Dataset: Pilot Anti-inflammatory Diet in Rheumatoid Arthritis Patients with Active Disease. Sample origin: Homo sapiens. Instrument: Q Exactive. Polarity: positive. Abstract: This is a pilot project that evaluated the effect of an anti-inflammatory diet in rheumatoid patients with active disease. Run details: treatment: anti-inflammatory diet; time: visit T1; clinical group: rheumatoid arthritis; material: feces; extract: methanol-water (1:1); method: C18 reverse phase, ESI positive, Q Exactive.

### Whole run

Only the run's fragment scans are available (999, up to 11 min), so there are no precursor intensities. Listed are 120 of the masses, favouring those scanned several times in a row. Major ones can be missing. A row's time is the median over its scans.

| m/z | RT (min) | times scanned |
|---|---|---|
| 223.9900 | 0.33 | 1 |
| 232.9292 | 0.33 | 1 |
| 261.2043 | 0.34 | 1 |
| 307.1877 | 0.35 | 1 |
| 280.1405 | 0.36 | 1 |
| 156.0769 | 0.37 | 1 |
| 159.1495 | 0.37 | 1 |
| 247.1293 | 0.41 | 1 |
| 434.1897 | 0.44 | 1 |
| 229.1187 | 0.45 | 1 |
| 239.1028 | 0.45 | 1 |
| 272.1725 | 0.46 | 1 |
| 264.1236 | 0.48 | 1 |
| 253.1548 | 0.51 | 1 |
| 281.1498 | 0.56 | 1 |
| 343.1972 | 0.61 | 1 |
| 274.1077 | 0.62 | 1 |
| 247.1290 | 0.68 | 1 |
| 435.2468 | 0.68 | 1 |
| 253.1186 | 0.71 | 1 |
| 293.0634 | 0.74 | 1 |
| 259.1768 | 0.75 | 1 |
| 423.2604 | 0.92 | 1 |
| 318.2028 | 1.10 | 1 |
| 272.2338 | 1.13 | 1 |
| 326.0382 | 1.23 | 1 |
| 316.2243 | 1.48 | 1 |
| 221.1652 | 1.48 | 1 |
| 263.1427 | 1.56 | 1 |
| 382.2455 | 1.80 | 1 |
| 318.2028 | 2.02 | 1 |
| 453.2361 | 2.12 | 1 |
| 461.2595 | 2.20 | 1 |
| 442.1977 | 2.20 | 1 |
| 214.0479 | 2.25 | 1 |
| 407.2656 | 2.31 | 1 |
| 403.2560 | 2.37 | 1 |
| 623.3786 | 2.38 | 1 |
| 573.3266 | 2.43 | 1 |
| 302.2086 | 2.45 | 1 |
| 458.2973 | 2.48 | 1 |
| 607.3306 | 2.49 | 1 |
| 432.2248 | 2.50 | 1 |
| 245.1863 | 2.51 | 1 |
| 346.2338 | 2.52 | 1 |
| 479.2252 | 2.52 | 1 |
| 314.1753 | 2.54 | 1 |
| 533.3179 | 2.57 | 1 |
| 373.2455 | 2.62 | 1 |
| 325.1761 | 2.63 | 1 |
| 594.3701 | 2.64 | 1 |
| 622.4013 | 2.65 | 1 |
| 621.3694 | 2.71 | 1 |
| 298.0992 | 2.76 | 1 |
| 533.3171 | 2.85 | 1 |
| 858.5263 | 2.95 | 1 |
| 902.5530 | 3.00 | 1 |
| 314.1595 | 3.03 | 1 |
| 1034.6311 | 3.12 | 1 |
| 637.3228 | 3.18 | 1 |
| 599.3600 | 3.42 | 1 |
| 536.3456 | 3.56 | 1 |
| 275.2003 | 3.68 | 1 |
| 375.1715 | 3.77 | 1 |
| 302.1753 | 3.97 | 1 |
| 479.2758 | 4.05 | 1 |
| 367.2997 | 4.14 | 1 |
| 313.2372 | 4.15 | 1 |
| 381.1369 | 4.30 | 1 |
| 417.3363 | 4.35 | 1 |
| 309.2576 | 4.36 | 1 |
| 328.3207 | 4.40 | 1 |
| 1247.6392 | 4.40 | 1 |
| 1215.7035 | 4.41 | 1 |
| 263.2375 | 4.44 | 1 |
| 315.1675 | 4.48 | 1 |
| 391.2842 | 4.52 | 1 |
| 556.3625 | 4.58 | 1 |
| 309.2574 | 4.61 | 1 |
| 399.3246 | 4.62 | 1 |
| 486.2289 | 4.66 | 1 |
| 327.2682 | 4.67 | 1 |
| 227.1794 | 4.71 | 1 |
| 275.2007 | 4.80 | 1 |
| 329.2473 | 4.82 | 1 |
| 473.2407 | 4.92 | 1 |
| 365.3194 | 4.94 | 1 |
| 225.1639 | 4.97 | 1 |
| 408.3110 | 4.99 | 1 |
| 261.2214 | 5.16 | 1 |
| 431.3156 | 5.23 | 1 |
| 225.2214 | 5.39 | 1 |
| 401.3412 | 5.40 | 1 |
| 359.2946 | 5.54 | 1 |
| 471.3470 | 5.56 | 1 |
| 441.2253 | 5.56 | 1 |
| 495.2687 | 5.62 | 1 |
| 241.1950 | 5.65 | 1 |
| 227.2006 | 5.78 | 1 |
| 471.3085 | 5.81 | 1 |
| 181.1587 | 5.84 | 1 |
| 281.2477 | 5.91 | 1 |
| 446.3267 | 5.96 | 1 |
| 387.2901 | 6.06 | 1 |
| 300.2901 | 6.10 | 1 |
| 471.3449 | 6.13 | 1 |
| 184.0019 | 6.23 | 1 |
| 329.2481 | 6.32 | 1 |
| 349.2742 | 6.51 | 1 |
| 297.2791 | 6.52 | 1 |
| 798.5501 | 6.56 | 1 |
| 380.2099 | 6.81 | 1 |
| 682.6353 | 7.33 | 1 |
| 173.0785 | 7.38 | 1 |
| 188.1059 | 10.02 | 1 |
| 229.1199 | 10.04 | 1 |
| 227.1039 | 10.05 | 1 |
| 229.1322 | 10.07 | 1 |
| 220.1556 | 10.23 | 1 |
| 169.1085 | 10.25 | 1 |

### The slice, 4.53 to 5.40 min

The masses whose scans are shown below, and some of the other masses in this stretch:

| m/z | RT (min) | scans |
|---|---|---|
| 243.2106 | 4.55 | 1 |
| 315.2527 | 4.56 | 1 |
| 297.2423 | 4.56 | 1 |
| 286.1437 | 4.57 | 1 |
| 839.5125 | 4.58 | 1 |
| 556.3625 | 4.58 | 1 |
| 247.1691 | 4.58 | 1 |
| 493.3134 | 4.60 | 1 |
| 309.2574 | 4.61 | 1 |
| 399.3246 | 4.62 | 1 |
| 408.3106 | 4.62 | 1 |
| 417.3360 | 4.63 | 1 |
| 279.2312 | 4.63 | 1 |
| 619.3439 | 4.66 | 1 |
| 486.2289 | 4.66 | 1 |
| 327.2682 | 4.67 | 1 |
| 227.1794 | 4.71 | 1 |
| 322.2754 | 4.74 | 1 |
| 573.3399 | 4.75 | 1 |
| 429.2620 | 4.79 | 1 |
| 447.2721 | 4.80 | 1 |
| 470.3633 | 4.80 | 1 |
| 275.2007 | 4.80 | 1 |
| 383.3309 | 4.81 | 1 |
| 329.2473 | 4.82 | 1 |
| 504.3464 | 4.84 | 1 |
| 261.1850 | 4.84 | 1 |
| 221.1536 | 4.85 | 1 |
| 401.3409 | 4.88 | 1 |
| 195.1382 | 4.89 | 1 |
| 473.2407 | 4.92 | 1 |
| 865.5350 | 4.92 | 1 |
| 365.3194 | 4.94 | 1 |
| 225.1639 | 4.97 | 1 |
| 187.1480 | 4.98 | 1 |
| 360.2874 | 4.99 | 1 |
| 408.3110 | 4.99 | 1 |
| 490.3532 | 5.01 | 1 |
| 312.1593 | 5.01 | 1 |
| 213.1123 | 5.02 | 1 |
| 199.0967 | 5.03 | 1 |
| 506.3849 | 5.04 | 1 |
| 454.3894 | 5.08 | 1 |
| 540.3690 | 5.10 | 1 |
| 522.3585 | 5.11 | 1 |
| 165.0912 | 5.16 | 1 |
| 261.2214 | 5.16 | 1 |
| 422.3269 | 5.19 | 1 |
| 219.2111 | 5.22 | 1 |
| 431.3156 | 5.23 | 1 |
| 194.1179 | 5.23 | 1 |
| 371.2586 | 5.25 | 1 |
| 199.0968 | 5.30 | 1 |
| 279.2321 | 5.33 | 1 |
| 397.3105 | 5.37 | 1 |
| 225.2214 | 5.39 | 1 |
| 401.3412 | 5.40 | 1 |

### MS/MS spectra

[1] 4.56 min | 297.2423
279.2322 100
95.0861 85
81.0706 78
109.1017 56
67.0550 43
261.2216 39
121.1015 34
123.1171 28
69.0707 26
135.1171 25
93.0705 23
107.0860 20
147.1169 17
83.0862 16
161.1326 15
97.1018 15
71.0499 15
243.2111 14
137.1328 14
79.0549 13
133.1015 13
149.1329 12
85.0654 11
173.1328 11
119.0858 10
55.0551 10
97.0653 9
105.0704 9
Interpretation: Tentatively the lipid FA 18:1;O2 (C18H34O4, [M+H-H2O]+). Estimated probability 0.55.
Fragment ions: 55.0551 C4H7+ | 67.0550 C5H7+ | 69.0707 C5H9+ | 71.0499 C4H7O+ | 79.0549 C6H7+ | 81.0706 C6H9+ | 83.0862 C6H11+ | 85.0654 C5H9O+ | 93.0705 C7H9+ | 95.0861 C7H11+ | 97.0653 C6H9O+ | 97.1018 C7H13+ | 105.0704 C8H9+ | 107.0860 C8H11+ | 109.1017 C8H13+ | 119.0858 C9H11+ | 121.1015 C9H13+ | 123.1171 C9H15+ | 133.1015 C10H13+ | 135.1171 C10H15+ | 137.1328 C10H17+ | 147.1169 C11H15+ | 149.1329 C11H17+ | 161.1326 C12H17+ | 243.2111 C18H27+ loss of 3 H2O | 261.2216 C18H29O+ loss of 2 H2O | 279.2322 C18H31O2+ loss of H2O

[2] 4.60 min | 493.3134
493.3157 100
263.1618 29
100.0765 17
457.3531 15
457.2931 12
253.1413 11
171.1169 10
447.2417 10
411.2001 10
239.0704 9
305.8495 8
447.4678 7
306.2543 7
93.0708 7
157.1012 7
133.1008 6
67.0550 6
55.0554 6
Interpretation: Mass differences fit 2 H2O to 457.2931. By mass alone: 171.1169 C13H15+, 157.1012 C12H13+, 100.0765 C5H10NO+, 93.0708 C7H9+, 67.0550 C5H7+. No formula scored well. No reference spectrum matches.

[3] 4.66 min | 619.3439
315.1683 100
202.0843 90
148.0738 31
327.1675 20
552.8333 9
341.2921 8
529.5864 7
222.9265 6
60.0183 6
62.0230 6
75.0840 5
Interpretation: [M+Na]+ of C33H48N4O6, probably Stercobilinogen, CCC1C(=O)NC(Cc2[nH]c(Cc3[nH]c(CC4NC(=O)C(C)C4CC)c(C)c3CCC(=O)O)c(CCC(=O)O)c2C)C1C. Estimated probability 0.75.
Possible structures for C33H48N4O6 [M+Na]+ (probability): 75% Stercobilinogen, CCC1C(=O)NC(Cc2[nH]c(Cc3[nH]c(CC4NC(=O)C(C)C4CC)c(C)c3CCC(=O)O)c(CCC(=O)O)c2C)C1C | 25% not listed
Fragment ions: 62.0230 CH4NO2+ | 148.0738 C7H11NNaO+ | 202.0843 C10H13NNaO2+ | 327.1675 C14H23N4O5+ | 341.2921 C18H37N4O2+

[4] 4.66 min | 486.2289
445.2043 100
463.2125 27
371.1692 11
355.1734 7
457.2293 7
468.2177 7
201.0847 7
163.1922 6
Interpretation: Candidate ion formulas, none certain: C18H36N3O12+ 0.14. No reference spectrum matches.

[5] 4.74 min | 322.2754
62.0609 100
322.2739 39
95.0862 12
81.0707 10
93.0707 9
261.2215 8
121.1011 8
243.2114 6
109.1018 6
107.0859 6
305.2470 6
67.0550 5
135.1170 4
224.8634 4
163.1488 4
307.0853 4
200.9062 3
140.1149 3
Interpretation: Tentatively the lipid NAE 18:3 (C20H35NO2, [M+H]+). Estimated probability 0.95.
Fragment ions: 62.0609 C2H8NO+ | 67.0550 C5H7+ | 81.0707 C6H9+ | 93.0707 C7H9+ | 95.0862 C7H11+ | 107.0859 C8H11+ | 109.1018 C8H13+ | 121.1011 C9H13+ | 135.1170 C10H15+ | 163.1488 C12H19+ | 243.2114 C18H27+ | 261.2215 C18H29O+ loss of C2H7NO | 322.2739 C20H36NO2+ precursor

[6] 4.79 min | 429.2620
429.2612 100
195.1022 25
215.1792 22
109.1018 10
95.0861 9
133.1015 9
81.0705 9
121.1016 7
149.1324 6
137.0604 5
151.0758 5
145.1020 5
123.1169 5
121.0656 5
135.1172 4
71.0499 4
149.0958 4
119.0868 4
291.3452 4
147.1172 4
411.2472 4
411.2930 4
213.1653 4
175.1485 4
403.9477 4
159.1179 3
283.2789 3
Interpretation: Tentative composition C24H38NaO5+. Estimated probability 0.54.
Fragment ions: 71.0499 C4H7O+ | 81.0705 C6H9+ | 95.0861 C7H11+ | 109.1018 C8H13+ | 119.0868 C9H11+ | 121.0656 C8H9O+ | 121.1016 C9H13+ | 123.1169 C9H15+ | 133.1015 C10H13+ | 135.1172 C10H15+ | 137.0604 C8H9O2+ | 145.1020 C11H13+ | 147.1172 C11H15+ | 149.0958 C10H13O+ | 149.1324 C11H17+ | 151.0758 C9H11O2+ | 159.1179 C12H15+ | 175.1485 C13H19+ | 195.1022 C11H15O3+ | 213.1653 C16H21+ | 215.1792 C16H23+ | 429.2612 C24H38NaO5+ precursor

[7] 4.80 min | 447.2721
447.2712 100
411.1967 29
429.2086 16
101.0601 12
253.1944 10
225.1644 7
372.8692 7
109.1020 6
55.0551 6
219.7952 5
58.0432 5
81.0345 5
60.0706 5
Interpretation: By mass alone: 109.1020 C8H13+, 101.0601 C5H9O2+. No formula scored well. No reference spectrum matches.

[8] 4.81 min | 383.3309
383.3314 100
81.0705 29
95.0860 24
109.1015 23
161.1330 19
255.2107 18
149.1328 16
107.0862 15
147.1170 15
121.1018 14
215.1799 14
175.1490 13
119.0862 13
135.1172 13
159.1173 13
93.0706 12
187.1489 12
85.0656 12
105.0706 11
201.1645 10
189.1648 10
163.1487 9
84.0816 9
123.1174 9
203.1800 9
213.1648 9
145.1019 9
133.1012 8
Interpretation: By mass alone: 163.1487 C12H19+, 161.1330 C12H17+, 159.1173 C12H15+, 149.1328 C11H17+, 147.1170 C11H15+, 145.1019 C11H13+, 135.1172 C10H15+, 133.1012 C10H13+, 123.1174 C9H15+, 121.1018 C9H13+, 119.0862 C9H11+, 109.1015 C8H13+, 107.0862 C8H11+, 105.0706 C8H9+, 95.0860 C7H11+, 93.0706 C7H9+, 85.0656 C5H9O+, 84.0816 C5H10N+, 81.0705 C6H9+. No formula scored well. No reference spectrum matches.

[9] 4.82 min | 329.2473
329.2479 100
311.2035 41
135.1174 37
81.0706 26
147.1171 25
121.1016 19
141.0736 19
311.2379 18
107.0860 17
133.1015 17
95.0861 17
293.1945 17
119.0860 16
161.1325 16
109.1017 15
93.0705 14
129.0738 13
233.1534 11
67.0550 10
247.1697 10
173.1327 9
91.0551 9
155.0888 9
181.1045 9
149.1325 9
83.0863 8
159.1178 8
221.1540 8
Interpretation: Composition C22H33O2+; not identified further. Estimated probability 1.00.
Fragment ions: 67.0550 C5H7+ | 81.0706 C6H9+ | 83.0863 C6H11+ | 91.0551 C7H7+ | 93.0705 C7H9+ | 95.0861 C7H11+ | 107.0860 C8H11+ | 109.1017 C8H13+ | 119.0860 C9H11+ | 121.1016 C9H13+ | 133.1015 C10H13+ | 135.1174 C10H15+ | 147.1171 C11H15+ | 149.1325 C11H17+ | 159.1178 C12H15+ | 161.1325 C12H17+ | 173.1327 C13H17+ | 221.1540 C14H21O2+ | 233.1534 C15H21O2+ loss of C7H12 | 247.1697 C16H23O2+ loss of C6H10 | 311.2379 C22H31O+ loss of H2O | 329.2479 C22H33O2+ precursor

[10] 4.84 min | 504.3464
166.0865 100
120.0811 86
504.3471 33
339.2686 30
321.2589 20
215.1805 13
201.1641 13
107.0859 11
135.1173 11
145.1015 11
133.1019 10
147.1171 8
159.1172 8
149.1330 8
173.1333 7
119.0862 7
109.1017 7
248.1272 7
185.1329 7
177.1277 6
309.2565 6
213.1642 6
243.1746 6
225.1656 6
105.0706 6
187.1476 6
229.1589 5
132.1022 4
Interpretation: [M+H-2H2O]+ of C33H49NO5; best candidate, uncertain: Phe-DCA, CC(CCC(=O)NC(Cc1ccccc1)C(=O)O)C1CCC2C3CCC4CC(O)CCC4(C)C3CC(O)C12C. Estimated probability 0.55.
Possible structures (probability): 55% Phe-DCA, CC(CCC(=O)NC(Cc1ccccc1)C(=O)O)C1CCC2C3CCC4CC(O)CCC4(C)C3CC(O)C12C as [M+H-2H2O]+ | 11% CC(CCC(=O)NC(Cc1ccccc1)C(=O)O)C1CCC2C3CC=C4CC(O)CCC4(C)C3CCC12C as [M+H-H2O]+ | 3% CC(CCC(=O)NC(Cc1ccccc1)C(=O)O)C1CCC2C3C(O)CC4CCCCC4(C)C3CC(O)C12C as [M+H-2H2O]+ (in silico) | 31% not listed
Fragment ions: 105.0706 C8H9+ | 107.0859 C8H11+ | 109.1017 C8H13+ | 119.0862 C9H11+ | 120.0811 C8H10N+ | 132.1022 C6H14NO2+ | 133.1019 C10H13+ | 135.1173 C10H15+ | 145.1015 C11H13+ | 147.1171 C11H15+ | 149.1330 C11H17+ | 159.1172 C12H15+ | 166.0865 C9H12NO2+ | 173.1333 C13H17+ | 177.1277 C12H17O+ | 185.1329 C14H17+ | 201.1641 C15H21+ | 213.1642 C16H21+ | 215.1805 C16H23+ | 229.1589 C16H21O+ | 243.1746 C17H23O+ | 321.2589 C24H33+ | 339.2686 C24H35O+ | 504.3471 C33H46NO3+ precursor

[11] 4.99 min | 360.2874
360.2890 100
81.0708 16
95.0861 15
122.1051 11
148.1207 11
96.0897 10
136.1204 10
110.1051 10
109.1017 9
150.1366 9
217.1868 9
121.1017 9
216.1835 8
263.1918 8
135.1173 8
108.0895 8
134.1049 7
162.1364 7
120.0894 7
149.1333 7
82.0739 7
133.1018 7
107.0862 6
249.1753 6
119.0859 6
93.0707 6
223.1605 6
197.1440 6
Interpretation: By mass alone: 149.1333 C11H17+, 135.1173 C10H15+, 133.1018 C10H13+, 121.1017 C9H13+, 119.0859 C9H11+, 109.1017 C8H13+, 107.0862 C8H11+, 95.0861 C7H11+, 93.0707 C7H9+. No formula scored well. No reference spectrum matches.

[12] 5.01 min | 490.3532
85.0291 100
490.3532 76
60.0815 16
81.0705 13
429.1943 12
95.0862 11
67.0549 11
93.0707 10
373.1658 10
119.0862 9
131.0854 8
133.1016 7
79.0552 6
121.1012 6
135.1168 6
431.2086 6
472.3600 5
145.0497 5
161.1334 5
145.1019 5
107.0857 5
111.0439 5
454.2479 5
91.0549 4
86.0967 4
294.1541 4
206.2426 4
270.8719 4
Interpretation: Tentatively the lipid CAR 22:5;O (C29H47NO5, [M+H]+). Estimated probability 0.81.
Fragment ions: 60.0815 C3H10N+ | 67.0549 C5H7+ | 79.0552 C6H7+ | 81.0705 C6H9+ | 85.0291 C4H5O2+ | 86.0967 C5H12N+ | 91.0549 C7H7+ | 93.0707 C7H9+ | 95.0862 C7H11+ | 107.0857 C8H11+ | 111.0439 C6H7O2+ | 119.0862 C9H11+ | 121.1012 C9H13+ | 131.0854 C10H11+ | 133.1016 C10H13+ | 135.1168 C10H15+ | 145.0497 C6H9O4+ | 145.1019 C11H13+ | 161.1334 C12H17+ | 490.3532 C29H48NO5+ precursor

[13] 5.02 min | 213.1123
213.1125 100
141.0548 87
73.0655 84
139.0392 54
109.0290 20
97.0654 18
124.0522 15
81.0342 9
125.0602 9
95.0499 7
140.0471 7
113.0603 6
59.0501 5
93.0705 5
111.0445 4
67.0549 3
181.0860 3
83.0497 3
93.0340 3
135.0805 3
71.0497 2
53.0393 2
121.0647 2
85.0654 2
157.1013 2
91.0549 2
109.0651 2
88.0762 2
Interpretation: Likely formula C11H16O4 ([M+H]+, ion C11H17O4+). Estimated probability 0.84.
Fragment ions: 59.0501 C3H7O+ | 73.0655 C4H9O+ | 81.0342 C5H5O+ | 93.0705 C7H9+ | 95.0499 C6H7O+ | 97.0654 C6H9O+ | 109.0290 C6H5O2+ | 111.0445 C6H7O2+ | 113.0603 C6H9O2+ | 124.0522 C7H8O2+• | 125.0602 C7H9O2+ loss of C4H8O2 | 139.0392 C7H7O3+ loss of C4H10O | 141.0548 C7H9O3+ loss of C4H8O | 213.1125 C11H17O4+ precursor

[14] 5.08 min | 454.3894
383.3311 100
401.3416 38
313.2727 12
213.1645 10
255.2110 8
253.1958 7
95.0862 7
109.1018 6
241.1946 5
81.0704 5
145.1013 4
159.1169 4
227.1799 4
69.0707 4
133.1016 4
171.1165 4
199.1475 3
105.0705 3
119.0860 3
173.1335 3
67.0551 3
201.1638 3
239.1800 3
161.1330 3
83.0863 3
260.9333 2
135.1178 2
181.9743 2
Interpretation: Likely 5beta-cholestane-3alpha,7alpha,12alpha,26-tetrol, CC(CO)CCCC(C)C1CCC2C3C(O)CC4CC(O)CCC4(C)C3CC(O)C12C or a close isomer (C27H48O4, [M+NH4]+). Estimated probability 0.90. Likely class: Steroids and steroid derivatives.
Possible structures for C27H48O4 [M+NH4]+ (probability): 41% 5beta-cholestane-3alpha,7alpha,12alpha,26-tetrol, CC(CO)CCCC(C)C1CCC2C3C(O)CC4CC(O)CCC4(C)C3CC(O)C12C | 5% 5beta-Cholestane-3alpha,7alpha,12alpha,23-tetrol, CC(C)CC(O)CC(C)C1CCC2C3C(O)CC4CC(O)CCC4(C)C3CC(O)C12C | 4% Cholestane-3,7,12,25-tetrol, CC(CCCC(C)(C)O)C1CCC2C3C(O)CC4CC(O)CCC4(C)C3CC(O)C12C | 4% 5alpha-Cholestane-3alpha,7alpha,16alpha,26-tetrol, CC(CO)CCCC(C)C1C(O)CC2C3C(O)CC4CC(O)CCC4(C)C3CCC21C | 3% 5beta-cholestane-3alpha,7alpha,12alpha,24-tetrol, CC(C)C(O)CCC(C)C1CCC2C3C(O)CC4CC(O)CCC4(C)C3CC(O)C12C | 43% not listed
Fragment ions: 81.0704 C6H9+ | 95.0862 C7H11+ | 109.1018 C8H13+ | 145.1013 C11H13+ | 159.1169 C12H15+ | 213.1645 C16H21+ | 383.3311 C27H43O+ | 401.3416 C27H45O2+ loss of 2 H2O + NH3

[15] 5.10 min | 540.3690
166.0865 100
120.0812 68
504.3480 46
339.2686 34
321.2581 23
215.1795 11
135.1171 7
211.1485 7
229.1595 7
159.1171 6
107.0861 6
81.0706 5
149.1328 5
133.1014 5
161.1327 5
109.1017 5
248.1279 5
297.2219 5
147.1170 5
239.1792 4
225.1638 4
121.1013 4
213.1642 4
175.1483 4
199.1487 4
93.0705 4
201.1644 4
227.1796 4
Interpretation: [M+H]+ of Phe-DCA (C33H49NO5); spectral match. CC(CCC(=O)NC(Cc1ccccc1)C(=O)O)C1CCC2C3CCC4CC(O)CCC4(C)C3CC(O)C12C The isomer Phenylalanine conjugated chenodeoxycholic acid (CC(CCC(=O)NC(Cc1ccccc1)C(=O)O)C1CCC2C3C(O)CC4CC(O)CCC4(C)C3CCC12C) fits about as well.
Fragment ions: 81.0706 C6H9+ | 93.0705 C7H9+ | 107.0861 C8H11+ | 109.1017 C8H13+ | 120.0812 C8H10N+ | 121.1013 C9H13+ | 133.1014 C10H13+ | 135.1171 C10H15+ | 147.1170 C11H15+ | 149.1328 C11H17+ | 159.1171 C12H15+ | 161.1327 C12H17+ | 166.0865 C9H12NO2+ | 175.1483 C13H19+ | 199.1487 C15H19+ | 201.1644 C15H21+ | 211.1485 C16H19+ | 213.1642 C16H21+ | 215.1795 C16H23+ | 225.1638 C17H21+ | 227.1796 C17H23+ | 229.1595 C16H21O+ | 239.1792 C18H23+ | 248.1279 C14H18NO3+ | 297.2219 C21H29O+ | 321.2581 C24H33+ | 339.2686 C24H35O+ | 504.3480 C33H46NO3+ loss of 2 H2O

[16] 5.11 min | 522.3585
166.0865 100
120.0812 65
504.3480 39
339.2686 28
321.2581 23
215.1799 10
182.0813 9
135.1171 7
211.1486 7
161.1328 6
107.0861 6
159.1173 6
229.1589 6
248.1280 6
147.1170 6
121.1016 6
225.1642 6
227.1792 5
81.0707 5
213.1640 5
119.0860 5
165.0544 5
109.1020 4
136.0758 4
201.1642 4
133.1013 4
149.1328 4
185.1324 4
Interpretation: Comes out with scan 15, and the two masses fit one molecule, C33H49NO5, as [M+H]+ there and [M+H-H2O]+ here. So this ion is probably C33H48NO4+.
Possible structures (probability): 10% Phe-DCA, CC(CCC(=O)NC(Cc1ccccc1)C(=O)O)C1CCC2C3CCC4CC(O)CCC4(C)C3CC(O)C12C as [M+H-H2O]+ | 9% CC(CCC(=O)NC(Cc1ccccc1)C(=O)O)C1CCC2C3CC=C4CC(O)CCC4(C)C3CCC12C as [M+H]+ | 5% Phenylalanine conjugated chenodeoxycholic acid, CC(CCC(=O)NC(Cc1ccccc1)C(=O)O)C1CCC2C3C(O)CC4CC(O)CCC4(C)C3CCC12C as [M+H-H2O]+ | 76% not listed
Fragment ions: 81.0707 C6H9+ | 107.0861 C8H11+ | 109.1020 C8H13+ | 119.0860 C9H11+ | 120.0812 C8H10N+ | 121.1016 C9H13+ | 133.1013 C10H13+ | 135.1171 C10H15+ | 136.0758 C8H10NO+ | 147.1170 C11H15+ | 149.1328 C11H17+ | 159.1173 C12H15+ | 161.1328 C12H17+ | 165.0544 C9H9O3+ | 166.0865 C9H12NO2+ | 182.0813 C9H12NO3+ | 185.1324 C14H17+ | 201.1642 C15H21+ | 211.1486 C16H19+ | 213.1640 C16H21+ | 215.1799 C16H23+ | 225.1642 C17H21+ | 227.1792 C17H23+ | 229.1589 C16H21O+ | 248.1280 C14H18NO3+ | 321.2581 C24H33+ | 339.2686 C24H35O+ | 504.3480 C33H46NO3+ loss of H2O

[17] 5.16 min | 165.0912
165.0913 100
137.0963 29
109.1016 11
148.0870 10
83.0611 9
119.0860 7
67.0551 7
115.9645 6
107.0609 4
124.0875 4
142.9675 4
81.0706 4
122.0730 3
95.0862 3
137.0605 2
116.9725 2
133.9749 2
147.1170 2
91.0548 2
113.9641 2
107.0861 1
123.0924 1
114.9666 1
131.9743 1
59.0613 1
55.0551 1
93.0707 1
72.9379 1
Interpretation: Likely formula C10H12O2 ([M+H]+, ion C10H13O2+). Estimated probability 0.71.
Possible structures for C10H12O2 [M+H]+ (probability): 37% Duroquinone, CC1=C(C)C(=O)C(C)=C(C)C1=O | 4% CC1=C2CCC(C)C=C2OC1=O | 59% not listed
Fragment ions: 67.0551 C5H7+ loss of C5H6O2 | 81.0706 C6H9+ loss of C4H4O2 | 91.0548 C7H7+ loss of C3H6O2 | 95.0862 C7H11+ loss of C3H2O2 | 107.0861 C8H11+ loss of C2H2O2 | 109.1016 C8H13+ loss of C2O2 | 119.0860 C9H11+ loss of CH2O2 | 122.0730 C8H10O+• | 137.0605 C8H9O2+ loss of C2H4 | 137.0963 C9H13O+ loss of CO | 165.0913 C10H13O2+ precursor

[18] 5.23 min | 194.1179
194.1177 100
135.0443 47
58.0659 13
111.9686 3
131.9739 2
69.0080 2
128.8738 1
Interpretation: [M]+ of C11H16NO2; best candidate, uncertain: (4-carboxyphenyl)methyl-trimethylazanium, C[N+](C)(C)Cc1ccc(C(=O)O)cc1. Estimated probability 0.58.
Possible structures for C11H16NO2 [M]+ (probability): 58% (4-carboxyphenyl)methyl-trimethylazanium, C[N+](C)(C)Cc1ccc(C(=O)O)cc1 | 6% (3-carboxyphenyl)methyl-trimethylazanium, C[N+](C)(C)Cc1cccc(C(=O)O)c1 | 36% not listed
Fragment ions: 58.0659 C3H8N+ | 135.0443 C8H7O2+ loss of C3H9N | 194.1177 C11H16NO2+ precursor

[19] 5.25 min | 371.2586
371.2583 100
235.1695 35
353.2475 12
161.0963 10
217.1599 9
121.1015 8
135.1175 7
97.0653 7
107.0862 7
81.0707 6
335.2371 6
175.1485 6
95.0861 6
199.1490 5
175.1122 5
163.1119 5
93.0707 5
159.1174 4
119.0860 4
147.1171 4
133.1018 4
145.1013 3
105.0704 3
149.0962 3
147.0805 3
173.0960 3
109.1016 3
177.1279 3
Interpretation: [M+H]+ of C24H34O3, probably 3-oxochola-4,6-dien-24-oate, CC(CCC(=O)O)C1CCC2C3C=CC4=CC(=O)CCC4(C)C3CCC12C. Estimated probability 0.85. Likely class: Steroids and steroid derivatives.
Possible structures for C24H34O3 [M+H]+ (probability): 85% 3-oxochola-4,6-dien-24-oate, CC(CCC(=O)O)C1CCC2C3C=CC4=CC(=O)CCC4(C)C3CCC12C | 3% C=CCC1CC2=CC(=O)CCC2(C)C2CCC3(C)C(CC(=O)O)CCC3C12 | 12% not listed
Fragment ions: 81.0707 C6H9+ | 93.0707 C7H9+ | 95.0861 C7H11+ | 97.0653 C6H9O+ | 105.0704 C8H9+ | 107.0862 C8H11+ | 109.1016 C8H13+ | 119.0860 C9H11+ | 121.1015 C9H13+ | 133.1018 C10H13+ | 135.1175 C10H15+ | 145.1013 C11H13+ | 147.0805 C10H11O+ | 147.1171 C11H15+ | 149.0962 C10H13O+ | 159.1174 C12H15+ | 161.0963 C11H13O+ | 163.1119 C11H15O+ | 173.0960 C12H13O+ | 175.1122 C12H15O+ | 175.1485 C13H19+ | 177.1279 C12H17O+ | 199.1490 C15H19+ | 217.1599 C15H21O+ | 235.1695 C15H23O2+ | 335.2371 C24H31O+ loss of 2 H2O | 353.2475 C24H33O2+ loss of H2O | 371.2583 C24H35O3+ precursor

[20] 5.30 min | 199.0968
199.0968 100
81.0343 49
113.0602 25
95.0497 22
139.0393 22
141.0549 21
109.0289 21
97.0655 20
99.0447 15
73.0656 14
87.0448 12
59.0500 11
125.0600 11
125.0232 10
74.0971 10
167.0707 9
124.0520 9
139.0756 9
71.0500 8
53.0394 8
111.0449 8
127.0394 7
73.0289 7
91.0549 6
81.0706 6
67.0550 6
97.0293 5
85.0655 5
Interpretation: Likely formula C10H14O4 ([M+H]+, ion C10H15O4+). Estimated probability 0.74.
Possible structures for C10H14O4 [M+H]+ (probability): 23% 2-[5-(methoxymethyl)furan-2-yl]-1,3-dioxane, COCc1ccc(C2OCCCO2)o1 | 77% not listed
Fragment ions: 53.0394 C4H5+ | 59.0500 C3H7O+ | 67.0550 C5H7+ | 71.0500 C4H7O+ | 73.0289 C3H5O2+ | 73.0656 C4H9O+ | 81.0343 C5H5O+ | 81.0706 C6H9+ | 85.0655 C5H9O+ | 87.0448 C4H7O2+ | 91.0549 C7H7+ | 95.0497 C6H7O+ | 97.0293 C5H5O2+ | 97.0655 C6H9O+ | 99.0447 C5H7O2+ | 109.0289 C6H5O2+ loss of C4H10O2 | 111.0449 C6H7O2+ loss of C4H8O2 | 113.0602 C6H9O2+ loss of C4H6O2 | 124.0520 C7H8O2+• | 125.0232 C6H5O3+ loss of C4H10O | 125.0600 C7H9O2+ loss of C3H6O2 | 127.0394 C6H7O3+ loss of C4H8O | 139.0393 C7H7O3+ loss of C3H8O | 139.0756 C8H11O2+ loss of C2H4O2 | 141.0549 C7H9O3+ loss of C3H6O | 167.0707 C9H11O3+ loss of CH4O | 199.0968 C10H15O4+ precursor

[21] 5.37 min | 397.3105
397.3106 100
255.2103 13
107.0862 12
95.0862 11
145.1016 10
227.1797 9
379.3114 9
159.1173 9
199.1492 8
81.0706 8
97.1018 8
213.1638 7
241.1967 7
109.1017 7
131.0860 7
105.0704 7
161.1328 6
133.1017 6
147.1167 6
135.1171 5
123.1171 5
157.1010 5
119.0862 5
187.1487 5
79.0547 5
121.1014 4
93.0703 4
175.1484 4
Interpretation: Composition C27H41O2+; not identified further. Estimated probability 0.99. Likely class: Steroids and steroid derivatives.
Fragment ions: 79.0547 C6H7+ | 81.0706 C6H9+ | 93.0703 C7H9+ | 95.0862 C7H11+ | 97.1018 C7H13+ | 105.0704 C8H9+ | 107.0862 C8H11+ | 109.1017 C8H13+ | 119.0862 C9H11+ | 121.1014 C9H13+ | 123.1171 C9H15+ | 131.0860 C10H11+ | 133.1017 C10H13+ | 135.1171 C10H15+ | 145.1016 C11H13+ | 147.1167 C11H15+ | 157.1010 C12H13+ | 159.1173 C12H15+ | 161.1328 C12H17+ | 175.1484 C13H19+ | 187.1487 C14H19+ | 199.1492 C15H19+ | 213.1638 C16H21+ | 227.1797 C17H23+ | 241.1967 C18H25+ | 397.3106 C27H41O2+ precursor

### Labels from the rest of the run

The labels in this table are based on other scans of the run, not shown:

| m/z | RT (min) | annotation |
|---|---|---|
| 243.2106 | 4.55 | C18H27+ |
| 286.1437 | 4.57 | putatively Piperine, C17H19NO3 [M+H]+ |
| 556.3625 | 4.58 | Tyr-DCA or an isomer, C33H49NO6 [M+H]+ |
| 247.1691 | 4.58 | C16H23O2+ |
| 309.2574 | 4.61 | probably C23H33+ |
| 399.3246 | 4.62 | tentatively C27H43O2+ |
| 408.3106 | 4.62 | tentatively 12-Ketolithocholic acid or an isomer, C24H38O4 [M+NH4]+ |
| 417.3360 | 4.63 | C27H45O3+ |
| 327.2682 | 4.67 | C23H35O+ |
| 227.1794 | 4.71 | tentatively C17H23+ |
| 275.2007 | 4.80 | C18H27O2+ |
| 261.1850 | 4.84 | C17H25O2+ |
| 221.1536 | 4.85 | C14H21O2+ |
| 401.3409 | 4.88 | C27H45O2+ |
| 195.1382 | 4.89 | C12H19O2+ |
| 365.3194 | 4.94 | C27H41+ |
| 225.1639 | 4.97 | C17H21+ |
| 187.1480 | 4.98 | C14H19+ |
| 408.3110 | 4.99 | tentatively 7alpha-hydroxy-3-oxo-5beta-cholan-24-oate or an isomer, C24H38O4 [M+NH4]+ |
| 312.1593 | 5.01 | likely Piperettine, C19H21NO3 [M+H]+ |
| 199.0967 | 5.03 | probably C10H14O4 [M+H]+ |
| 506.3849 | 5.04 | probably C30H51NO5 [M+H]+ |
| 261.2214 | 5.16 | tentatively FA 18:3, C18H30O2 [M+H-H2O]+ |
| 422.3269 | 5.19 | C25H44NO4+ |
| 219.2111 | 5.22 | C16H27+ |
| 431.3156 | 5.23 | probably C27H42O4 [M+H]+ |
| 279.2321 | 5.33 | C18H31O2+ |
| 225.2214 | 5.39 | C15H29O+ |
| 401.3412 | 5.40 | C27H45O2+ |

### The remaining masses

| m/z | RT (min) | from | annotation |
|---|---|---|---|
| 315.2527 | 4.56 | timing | probably [M+H]+ of the molecule that gives 297.2423 (tentatively FA 18:1;O2) |
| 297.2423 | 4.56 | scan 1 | tentatively FA 18:1;O2, C18H34O4 [M+H-H2O]+ |
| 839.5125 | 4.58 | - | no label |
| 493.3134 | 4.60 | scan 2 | no label |
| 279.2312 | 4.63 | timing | probably [M+H-2H2O]+ of the molecule that gives 297.2423 (tentatively FA 18:1;O2) |
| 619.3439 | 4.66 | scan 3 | likely Stercobilinogen, C33H48N4O6 [M+Na]+ |
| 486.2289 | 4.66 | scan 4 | no label |
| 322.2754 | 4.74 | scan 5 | tentatively NAE 18:3, C20H35NO2 [M+H]+ |
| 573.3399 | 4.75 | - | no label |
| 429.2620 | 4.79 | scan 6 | tentatively C24H38NaO5+ |
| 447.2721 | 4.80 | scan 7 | no label |
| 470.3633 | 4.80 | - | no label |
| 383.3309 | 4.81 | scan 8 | no label |
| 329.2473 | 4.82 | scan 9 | C22H33O2+ |
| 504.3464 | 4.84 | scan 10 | tentatively Phe-DCA, C33H49NO5 [M+H-2H2O]+ |
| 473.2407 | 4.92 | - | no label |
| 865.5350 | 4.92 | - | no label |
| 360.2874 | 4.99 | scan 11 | no label |
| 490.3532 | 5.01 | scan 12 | tentatively CAR 22:5;O, C29H47NO5 [M+H]+ |
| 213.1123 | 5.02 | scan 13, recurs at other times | probably C11H16O4 [M+H]+ (perhaps background, or a peak's tail) |
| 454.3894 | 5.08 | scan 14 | likely 5beta-cholestane-3alpha,7alpha,12alpha,26-tetrol or an isomer, C27H48O4 [M+NH4]+ |
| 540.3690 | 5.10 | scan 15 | putatively Phe-DCA or an isomer, C33H49NO5 [M+H]+ |
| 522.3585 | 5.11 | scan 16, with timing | probably [M+H-H2O]+ of the molecule that gives 540.3690 (putatively Phe-DCA or an isomer) |
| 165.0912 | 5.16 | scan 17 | probably C10H12O2 [M+H]+ |
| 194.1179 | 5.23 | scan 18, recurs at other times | tentatively (4-carboxyphenyl)methyl-trimethylazanium, C11H16NO2 [M]+, usually a lab contaminant (perhaps background, or a peak's tail) |
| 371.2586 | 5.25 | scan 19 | likely 3-oxochola-4,6-dien-24-oate, C24H34O3 [M+H]+ |
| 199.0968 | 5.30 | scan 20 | probably C10H14O4 [M+H]+ |
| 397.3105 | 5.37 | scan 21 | C27H41O2+ |

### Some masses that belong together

- At 4.56 min, 3 masses probably come from one molecule, tentatively FA 18:1;O2 (C18H34O4): 297.2423 [M+H-H2O]+, 315.2527 [M+H]+ and 279.2312 [M+H-2H2O]+.
- At 5.10 min, 2 masses probably come from one molecule, putatively Phe-DCA or an isomer (C33H49NO5): 540.3690 [M+H]+ and 522.3585 [M+H-H2O]+.